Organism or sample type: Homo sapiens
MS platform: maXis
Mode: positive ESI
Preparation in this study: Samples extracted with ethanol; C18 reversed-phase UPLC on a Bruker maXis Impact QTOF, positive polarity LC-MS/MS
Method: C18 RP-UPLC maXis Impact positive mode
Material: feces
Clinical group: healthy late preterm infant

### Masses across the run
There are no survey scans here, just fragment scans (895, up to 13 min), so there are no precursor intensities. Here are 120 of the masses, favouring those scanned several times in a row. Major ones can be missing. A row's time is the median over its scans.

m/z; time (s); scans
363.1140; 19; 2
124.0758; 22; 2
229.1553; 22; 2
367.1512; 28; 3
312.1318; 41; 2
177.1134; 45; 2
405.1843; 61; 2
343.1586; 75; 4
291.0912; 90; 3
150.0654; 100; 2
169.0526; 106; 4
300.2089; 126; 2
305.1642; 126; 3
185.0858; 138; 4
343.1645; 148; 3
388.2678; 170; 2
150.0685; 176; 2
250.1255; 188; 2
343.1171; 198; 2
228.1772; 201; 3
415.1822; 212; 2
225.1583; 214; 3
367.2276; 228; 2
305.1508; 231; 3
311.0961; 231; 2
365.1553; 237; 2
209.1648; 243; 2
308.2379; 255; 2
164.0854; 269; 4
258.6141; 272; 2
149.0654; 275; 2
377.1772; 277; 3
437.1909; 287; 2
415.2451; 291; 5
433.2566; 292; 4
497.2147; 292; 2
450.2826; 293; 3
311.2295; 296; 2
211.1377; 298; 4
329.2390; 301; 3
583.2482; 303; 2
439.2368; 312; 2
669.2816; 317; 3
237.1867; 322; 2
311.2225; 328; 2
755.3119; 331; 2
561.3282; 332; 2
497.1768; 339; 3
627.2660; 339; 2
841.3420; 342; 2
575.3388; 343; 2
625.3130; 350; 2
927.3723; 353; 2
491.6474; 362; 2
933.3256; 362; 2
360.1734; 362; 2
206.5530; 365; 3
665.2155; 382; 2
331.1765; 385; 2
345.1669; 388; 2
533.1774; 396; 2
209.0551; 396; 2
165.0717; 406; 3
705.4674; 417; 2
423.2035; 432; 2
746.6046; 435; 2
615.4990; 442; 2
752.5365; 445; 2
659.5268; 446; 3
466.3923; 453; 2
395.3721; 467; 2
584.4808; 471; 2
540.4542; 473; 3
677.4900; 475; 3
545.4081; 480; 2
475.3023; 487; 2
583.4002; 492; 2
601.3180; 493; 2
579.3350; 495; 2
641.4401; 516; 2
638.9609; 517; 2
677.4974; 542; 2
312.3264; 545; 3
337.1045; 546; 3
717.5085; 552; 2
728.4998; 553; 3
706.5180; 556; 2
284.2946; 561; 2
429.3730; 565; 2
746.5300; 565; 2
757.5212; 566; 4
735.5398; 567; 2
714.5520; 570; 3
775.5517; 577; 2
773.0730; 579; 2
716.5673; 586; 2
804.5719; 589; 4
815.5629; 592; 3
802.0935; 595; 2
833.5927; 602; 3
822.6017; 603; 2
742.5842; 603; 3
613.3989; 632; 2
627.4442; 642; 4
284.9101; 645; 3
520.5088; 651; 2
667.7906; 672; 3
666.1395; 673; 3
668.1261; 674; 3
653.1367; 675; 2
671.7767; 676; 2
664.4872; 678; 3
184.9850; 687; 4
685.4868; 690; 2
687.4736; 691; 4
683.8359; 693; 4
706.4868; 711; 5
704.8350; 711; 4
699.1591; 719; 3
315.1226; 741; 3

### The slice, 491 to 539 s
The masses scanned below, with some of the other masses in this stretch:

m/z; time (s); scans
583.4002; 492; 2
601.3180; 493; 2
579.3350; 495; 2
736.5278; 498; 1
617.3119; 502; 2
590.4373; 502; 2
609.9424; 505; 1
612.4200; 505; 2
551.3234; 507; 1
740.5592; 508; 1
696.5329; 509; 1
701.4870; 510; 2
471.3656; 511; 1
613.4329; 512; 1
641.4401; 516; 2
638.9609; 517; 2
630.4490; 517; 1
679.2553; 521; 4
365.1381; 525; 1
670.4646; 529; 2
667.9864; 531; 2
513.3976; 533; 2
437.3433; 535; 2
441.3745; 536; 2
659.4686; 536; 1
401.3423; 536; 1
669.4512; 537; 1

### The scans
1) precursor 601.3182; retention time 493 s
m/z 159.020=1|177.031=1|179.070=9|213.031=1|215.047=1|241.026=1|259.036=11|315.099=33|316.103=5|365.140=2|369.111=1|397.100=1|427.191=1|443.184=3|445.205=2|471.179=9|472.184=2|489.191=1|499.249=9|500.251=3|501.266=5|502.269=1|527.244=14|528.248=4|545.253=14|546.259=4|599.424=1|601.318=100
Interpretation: C28H51NaO10P+; most likely C28H51O10P as [M+Na]+. No structure assigned. A better scan would help confirm this. Estimated probability 0.72.
Peaks: m/z 443.184 C19H33NaO8P+; m/z 471.179 C20H33NaO9P+; m/z 527.244 C24H41NaO9P+ (C4H10O lost); m/z 545.253 C24H43NaO10P+ (C4H8 lost); m/z 601.318 C28H51NaO10P+ (precursor)

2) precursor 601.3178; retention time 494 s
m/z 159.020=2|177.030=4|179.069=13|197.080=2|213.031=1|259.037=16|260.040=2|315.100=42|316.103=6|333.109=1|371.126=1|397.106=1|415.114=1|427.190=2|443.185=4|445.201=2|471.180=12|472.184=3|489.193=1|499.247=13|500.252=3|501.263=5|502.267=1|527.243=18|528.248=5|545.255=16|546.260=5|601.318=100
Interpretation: C28H51NaO10P+; most likely C28H51O10P as [M+Na]+. No structure assigned. A better scan would help confirm this. Estimated probability 0.74.
Peaks: m/z 471.180 C20H33NaO9P+; m/z 527.243 C24H41NaO9P+ (C4H10O lost); m/z 545.255 C24H43NaO10P+ (C4H8 lost); m/z 601.318 C28H51NaO10P+ (precursor)

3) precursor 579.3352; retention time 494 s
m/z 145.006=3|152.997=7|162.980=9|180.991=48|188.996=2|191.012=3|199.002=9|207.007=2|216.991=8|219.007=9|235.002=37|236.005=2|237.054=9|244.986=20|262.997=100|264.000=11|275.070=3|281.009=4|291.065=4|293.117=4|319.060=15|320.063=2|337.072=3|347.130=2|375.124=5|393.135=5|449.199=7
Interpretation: Elutes with scan 1, and the two masses fit one molecule, C28H51O10P, as [M+Na]+ there and [M+H]+ here. So this ion is probably C28H52O10P+.

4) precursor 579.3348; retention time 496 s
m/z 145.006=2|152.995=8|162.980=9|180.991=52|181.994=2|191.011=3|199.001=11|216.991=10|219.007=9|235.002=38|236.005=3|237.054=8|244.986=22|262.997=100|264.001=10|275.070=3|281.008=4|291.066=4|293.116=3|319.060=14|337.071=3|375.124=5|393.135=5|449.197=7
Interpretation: Elutes with scan 1, and together they fit one molecule, C28H51O10P, as [M+Na]+ there and [M+H]+ here. So this ion is probably C28H52O10P+.

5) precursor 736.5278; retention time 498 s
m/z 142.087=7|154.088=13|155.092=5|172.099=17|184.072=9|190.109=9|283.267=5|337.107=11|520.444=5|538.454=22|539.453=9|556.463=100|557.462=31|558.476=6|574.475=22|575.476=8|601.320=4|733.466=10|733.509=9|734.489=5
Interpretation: C38H74NO12+; most likely C38H73NO12 as [M+H]+. No structure assigned. Estimated probability 0.79.
Peaks: m/z 142.087 C7H12NO2+; m/z 154.088 C8H12NO2+; m/z 172.099 C8H14NO3+; m/z 190.109 C8H16NO4+; m/z 283.267 C18H35O2+; m/z 538.454 C32H60NO5+; m/z 539.453 C36H59O3+; m/z 556.463 C32H62NO6+; m/z 557.462 C36H61O4+; m/z 558.476 C32H64NO6+; m/z 574.475 C32H64NO7+
Chance of each structure for C38H73NO12 [M+H]+: 0.13 CCCCCCCCCCCCCCCCCCCCCCC(O)C(=O)NC(COC1OC(CO)C(O)C(O)C1O)C(O)C(O)CCCC(=O)O (in silico); 0.87 not listed

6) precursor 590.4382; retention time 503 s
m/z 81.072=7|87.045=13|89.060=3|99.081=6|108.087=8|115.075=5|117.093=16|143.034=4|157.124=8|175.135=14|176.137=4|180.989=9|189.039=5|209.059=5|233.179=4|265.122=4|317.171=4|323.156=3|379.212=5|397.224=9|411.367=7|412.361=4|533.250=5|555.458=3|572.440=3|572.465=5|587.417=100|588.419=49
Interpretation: Small ions: 87.045 C4H7O2+, 81.072 C6H9+. Formula: undetermined. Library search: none.

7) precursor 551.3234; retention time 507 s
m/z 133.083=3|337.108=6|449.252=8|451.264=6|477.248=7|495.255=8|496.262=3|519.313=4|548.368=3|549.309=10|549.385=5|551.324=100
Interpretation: Tentative composition C33H44FN2O4+. A better scan would help confirm this.

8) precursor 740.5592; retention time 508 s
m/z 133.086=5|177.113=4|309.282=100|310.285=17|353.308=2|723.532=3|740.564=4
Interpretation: C38H78NO12+; most likely C38H74O12 as [M+NH4]+. No structure assigned. A better scan would help confirm this. Estimated probability 0.72.
Peaks: m/z 133.086 C6H13O3+; m/z 177.113 C8H17O4+; m/z 309.282 C20H37O2+
Chance of each structure for C38H74O12 [M+NH4]+: 0.16 CCCCCCCCC=CCCCCCCCC(=O)OCCOCCOCCOCCOCCOCCOCCOCCOCCOCCO (in silico); 0.84 not listed

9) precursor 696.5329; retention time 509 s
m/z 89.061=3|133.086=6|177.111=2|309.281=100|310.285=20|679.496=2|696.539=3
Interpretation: Tentatively CCCCCCCCC=CCCCCCCCC(=O)OCCOCCOCCOCCOCCOCCOCCOCCOCCO or a related isomer (C36H70O11, [M+NH4]+). Estimated probability 0.56.
Peaks: m/z 133.086 C6H13O3+; m/z 309.281 C20H37O2+

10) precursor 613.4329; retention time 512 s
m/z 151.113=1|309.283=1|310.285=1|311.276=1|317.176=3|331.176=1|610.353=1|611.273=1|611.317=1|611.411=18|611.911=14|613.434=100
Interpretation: Tentative composition C32H62NaO9+. This ion alone may not settle the call.

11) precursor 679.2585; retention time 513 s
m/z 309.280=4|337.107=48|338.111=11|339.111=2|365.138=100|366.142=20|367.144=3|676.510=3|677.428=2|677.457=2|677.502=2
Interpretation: Formula candidates: C33H43O15+, score 0.39; C31H44NaO15+, score 0.10. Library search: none.

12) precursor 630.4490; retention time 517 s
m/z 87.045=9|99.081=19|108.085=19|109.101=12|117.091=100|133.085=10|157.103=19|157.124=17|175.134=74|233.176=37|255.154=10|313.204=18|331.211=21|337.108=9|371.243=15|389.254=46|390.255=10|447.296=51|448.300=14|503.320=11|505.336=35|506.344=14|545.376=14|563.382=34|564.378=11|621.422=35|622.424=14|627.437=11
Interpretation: Small ions: 157.124 C9H17O2+, 87.045 C4H7O2+. Formula: undetermined. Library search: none.

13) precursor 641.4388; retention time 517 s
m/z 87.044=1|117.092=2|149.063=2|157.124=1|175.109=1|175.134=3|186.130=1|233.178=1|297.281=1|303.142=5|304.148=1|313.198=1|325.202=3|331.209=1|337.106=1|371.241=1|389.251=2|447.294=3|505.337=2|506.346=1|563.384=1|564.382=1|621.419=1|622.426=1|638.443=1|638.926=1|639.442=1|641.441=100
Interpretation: Small ions: 157.124 C9H17O2+, 87.044 C4H7O2+. Formula: undetermined. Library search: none.

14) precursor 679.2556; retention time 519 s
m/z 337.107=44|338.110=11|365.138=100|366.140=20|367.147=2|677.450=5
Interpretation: Formula candidates: C33H43O15+, score 0.19; C40H39O10+, score 0.12. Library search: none.

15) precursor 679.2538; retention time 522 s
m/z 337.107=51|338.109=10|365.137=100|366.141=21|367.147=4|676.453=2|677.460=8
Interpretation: Formula candidates: C40H39O10+, score 0.12. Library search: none.

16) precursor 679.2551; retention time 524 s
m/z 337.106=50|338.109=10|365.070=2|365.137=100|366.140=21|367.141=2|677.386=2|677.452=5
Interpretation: Formula candidates: C40H39O10+, score 0.22. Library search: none.

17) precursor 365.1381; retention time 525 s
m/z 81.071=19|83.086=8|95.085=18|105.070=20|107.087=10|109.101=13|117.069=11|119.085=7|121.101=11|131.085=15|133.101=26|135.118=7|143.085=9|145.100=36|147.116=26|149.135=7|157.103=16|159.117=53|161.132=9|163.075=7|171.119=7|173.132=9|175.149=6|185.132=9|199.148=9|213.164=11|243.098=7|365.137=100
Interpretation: Tentative composition C22H21O5+. Estimated probability 0.64.
Peaks: m/z 81.071 C6H9+; m/z 83.086 C6H11+; m/z 95.085 C7H11+; m/z 105.070 C8H9+; m/z 107.087 C8H11+; m/z 109.101 C8H13+; m/z 117.069 C9H9+; m/z 119.085 C9H11+; m/z 121.101 C9H13+; m/z 131.085 C10H11+; m/z 133.101 C10H13+; m/z 135.118 C10H15+; m/z 143.085 C11H11+; m/z 145.100 C11H13+; m/z 147.116 C11H15+; m/z 157.103 C12H13+; m/z 159.117 C12H15+; m/z 163.075 C10H11O2+; m/z 171.119 C13H15+; m/z 185.132 C14H17+; m/z 365.137 C22H21O5+ (precursor)

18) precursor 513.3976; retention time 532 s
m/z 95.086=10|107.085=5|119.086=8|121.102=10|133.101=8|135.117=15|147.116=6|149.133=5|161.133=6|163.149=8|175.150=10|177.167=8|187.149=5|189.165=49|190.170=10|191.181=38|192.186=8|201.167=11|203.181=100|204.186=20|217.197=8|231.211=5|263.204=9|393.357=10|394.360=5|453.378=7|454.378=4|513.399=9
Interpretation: Tentative composition C33H53O4+. Estimated probability 0.78. Likely class: Prenol lipids.
Peaks: m/z 95.086 C7H11+; m/z 107.085 C8H11+; m/z 119.086 C9H11+; m/z 121.102 C9H13+; m/z 133.101 C10H13+; m/z 135.117 C10H15+; m/z 147.116 C11H15+; m/z 149.133 C11H17+; m/z 161.133 C12H17+; m/z 163.149 C12H19+; m/z 175.150 C13H19+; m/z 187.149 C14H19+; m/z 189.165 C14H21+; m/z 191.181 C14H23+; m/z 203.181 C15H23+; m/z 217.197 C16H25+; m/z 231.211 C17H27+; m/z 263.204 C17H27O2+; m/z 393.357 C29H45+; m/z 453.378 C31H49O2+ (C2H4O2 lost); m/z 513.399 C33H53O4+ (precursor)

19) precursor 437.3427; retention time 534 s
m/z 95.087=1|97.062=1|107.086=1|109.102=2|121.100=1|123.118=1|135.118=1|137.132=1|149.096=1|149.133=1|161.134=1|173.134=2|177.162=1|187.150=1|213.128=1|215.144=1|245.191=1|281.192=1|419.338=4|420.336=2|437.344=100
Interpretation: The ion is C30H45O2+. A better scan would help confirm this. Estimated probability 0.92.
Peaks: m/z 95.087 C7H11+; m/z 107.086 C8H11+; m/z 109.102 C8H13+; m/z 121.100 C9H13+; m/z 123.118 C9H15+; m/z 135.118 C10H15+; m/z 137.132 C10H17+; m/z 149.096 C10H13O+; m/z 149.133 C11H17+; m/z 161.134 C12H17+; m/z 173.134 C13H17+; m/z 177.162 C13H21+; m/z 187.150 C14H19+; m/z 213.128 C15H17O+; m/z 215.144 C15H19O+; m/z 245.191 C17H25O+; m/z 281.192 C20H25O+; m/z 437.344 C30H45O2+ (precursor)

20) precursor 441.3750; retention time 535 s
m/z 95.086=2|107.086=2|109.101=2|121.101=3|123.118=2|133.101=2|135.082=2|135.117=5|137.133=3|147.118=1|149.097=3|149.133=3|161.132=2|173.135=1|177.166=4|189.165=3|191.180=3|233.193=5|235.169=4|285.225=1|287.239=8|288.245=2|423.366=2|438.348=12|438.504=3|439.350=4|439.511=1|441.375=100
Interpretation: Tentative composition C30H49O2+. A better scan would help confirm this. Estimated probability 0.85.
Peaks: m/z 95.086 C7H11+; m/z 107.086 C8H11+; m/z 109.101 C8H13+; m/z 121.101 C9H13+; m/z 123.118 C9H15+; m/z 133.101 C10H13+; m/z 135.082 C9H11O+; m/z 135.117 C10H15+; m/z 137.133 C10H17+; m/z 147.118 C11H15+; m/z 149.097 C10H13O+; m/z 149.133 C11H17+; m/z 161.132 C12H17+; m/z 173.135 C13H17+; m/z 177.166 C13H21+; m/z 189.165 C14H21+; m/z 191.180 C14H23+; m/z 233.193 C16H25O+; m/z 235.169 C15H23O2+; m/z 287.239 C20H31O+; m/z 423.366 C30H47O+ (H2O lost); m/z 441.375 C30H49O2+ (precursor)
Chance of each structure for C30H48O2 [M+H]+: 0.12 11-oxo-alpha-amyrin, CC1CCC2(C)CCC3(C)C(=CC(=O)C4C5(C)CCC(O)C(C)(C)C5CCC43C)C2C1C; 0.10 11-oxo-beta-amyrin, CC1(C)CCC2(C)CCC3(C)C(=CC(=O)C4C5(C)CCC(O)C(C)(C)C5CCC43C)C2C1; 0.78 not listed

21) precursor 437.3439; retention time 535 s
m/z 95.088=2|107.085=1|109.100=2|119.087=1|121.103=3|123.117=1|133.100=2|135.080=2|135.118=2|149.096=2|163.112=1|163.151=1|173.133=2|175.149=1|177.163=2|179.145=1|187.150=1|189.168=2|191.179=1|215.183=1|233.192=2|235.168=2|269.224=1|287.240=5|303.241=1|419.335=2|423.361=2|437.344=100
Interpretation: Tentative composition C30H45O2+. Estimated probability 0.79.
Peaks: m/z 107.085 C8H11+; m/z 109.100 C8H13+; m/z 119.087 C9H11+; m/z 121.103 C9H13+; m/z 123.117 C9H15+; m/z 133.100 C10H13+; m/z 135.080 C9H11O+; m/z 135.118 C10H15+; m/z 149.096 C10H13O+; m/z 163.112 C11H15O+; m/z 173.133 C13H17+; m/z 175.149 C13H19+; m/z 177.163 C13H21+; m/z 179.145 C12H19O+; m/z 187.150 C14H19+; m/z 191.179 C14H23+; m/z 233.192 C16H25O+; m/z 235.168 C15H23O2+; m/z 269.224 C20H29+; m/z 287.240 C20H31O+; m/z 419.335 C30H43O+ (H2O lost); m/z 437.344 C30H45O2+ (precursor)

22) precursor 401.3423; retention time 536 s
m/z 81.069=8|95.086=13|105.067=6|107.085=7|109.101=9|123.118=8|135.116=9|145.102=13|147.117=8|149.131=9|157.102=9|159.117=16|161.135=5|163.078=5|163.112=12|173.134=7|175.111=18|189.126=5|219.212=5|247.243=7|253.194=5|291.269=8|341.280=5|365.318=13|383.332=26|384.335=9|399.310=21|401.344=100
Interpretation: C27H45O2+; most likely C27H44O2 as [M+H]+. No structure assigned. Estimated probability 0.80. Likely class: Steroids and steroid derivatives. A better scan would help confirm this.
Peaks: m/z 81.069 C6H9+; m/z 95.086 C7H11+; m/z 107.085 C8H11+; m/z 109.101 C8H13+; m/z 123.118 C9H15+; m/z 135.116 C10H15+; m/z 145.102 C11H13+; m/z 147.117 C11H15+; m/z 157.102 C12H13+; m/z 159.117 C12H15+; m/z 163.112 C11H15O+; m/z 173.134 C13H17+; m/z 175.111 C12H15O+; m/z 189.126 C13H17O+; m/z 219.212 C16H27+; m/z 247.243 C18H31+; m/z 291.269 C20H35O+; m/z 365.318 C27H41+ (2 H2O lost); m/z 383.332 C27H43O+ (H2O lost); m/z 401.344 C27H45O2+ (precursor)

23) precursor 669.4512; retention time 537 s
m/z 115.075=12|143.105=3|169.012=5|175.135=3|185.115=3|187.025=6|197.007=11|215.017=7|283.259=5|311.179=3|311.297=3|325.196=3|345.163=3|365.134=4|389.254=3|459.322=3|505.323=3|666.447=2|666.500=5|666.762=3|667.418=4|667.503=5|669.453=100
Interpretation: Tentative composition C35H67NaO8P+. This ion alone may not settle the call.

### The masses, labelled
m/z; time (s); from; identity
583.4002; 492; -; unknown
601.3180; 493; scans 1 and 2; probably C28H51O10P [M+Na]+
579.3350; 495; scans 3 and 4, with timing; probably [M+H]+ of the molecule that gives 601.3180 (C28H51O10P)
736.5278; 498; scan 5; probably C38H73NO12 [M+H]+
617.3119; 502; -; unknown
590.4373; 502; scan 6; unknown
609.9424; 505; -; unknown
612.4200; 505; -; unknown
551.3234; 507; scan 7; tentatively C33H44FN2O4+
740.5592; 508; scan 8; probably C38H74O12 [M+NH4]+
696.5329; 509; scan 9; tentatively CCCCCCCCC=CCCCCCCCC(=O)OCCOCCOCCOCCOCCOCCOCCOCCOCCO or an isomer, C36H70O11 [M+NH4]+, usually a lab contaminant
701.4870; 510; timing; probably [M+Na]+ of the molecule that gives 696.5329 (C36H70O11), usually a lab contaminant
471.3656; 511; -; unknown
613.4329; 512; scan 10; tentatively C32H62NaO9+
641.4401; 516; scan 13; unknown
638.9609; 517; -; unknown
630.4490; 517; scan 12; unknown
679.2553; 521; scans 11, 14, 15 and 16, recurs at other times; unknown (perhaps background, or a peak's tail)
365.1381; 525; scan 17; tentatively C22H21O5+
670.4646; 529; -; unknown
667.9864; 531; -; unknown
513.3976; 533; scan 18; tentatively C33H53O4+
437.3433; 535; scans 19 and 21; probably C30H45O2+
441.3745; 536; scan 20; tentatively C30H49O2+
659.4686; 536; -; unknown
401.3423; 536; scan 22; probably C27H44O2 [M+H]+
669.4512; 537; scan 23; tentatively C35H67NaO8P+

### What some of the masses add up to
- At 493 s, 2 masses probably come from one molecule, C28H51O10P: 601.3180 [M+Na]+ and 579.3350 [M+H]+.
- At 509 s, 2 masses probably come from one molecule, tentatively CCCCCCCCC=CCCCCCCCC(=O)OCCOCCOCCOCCOCCOCCOCCOCCOCCO or an isomer (C36H70O11), usually a lab contaminant: 696.5329 [M+NH4]+ and 701.4870 [M+Na]+.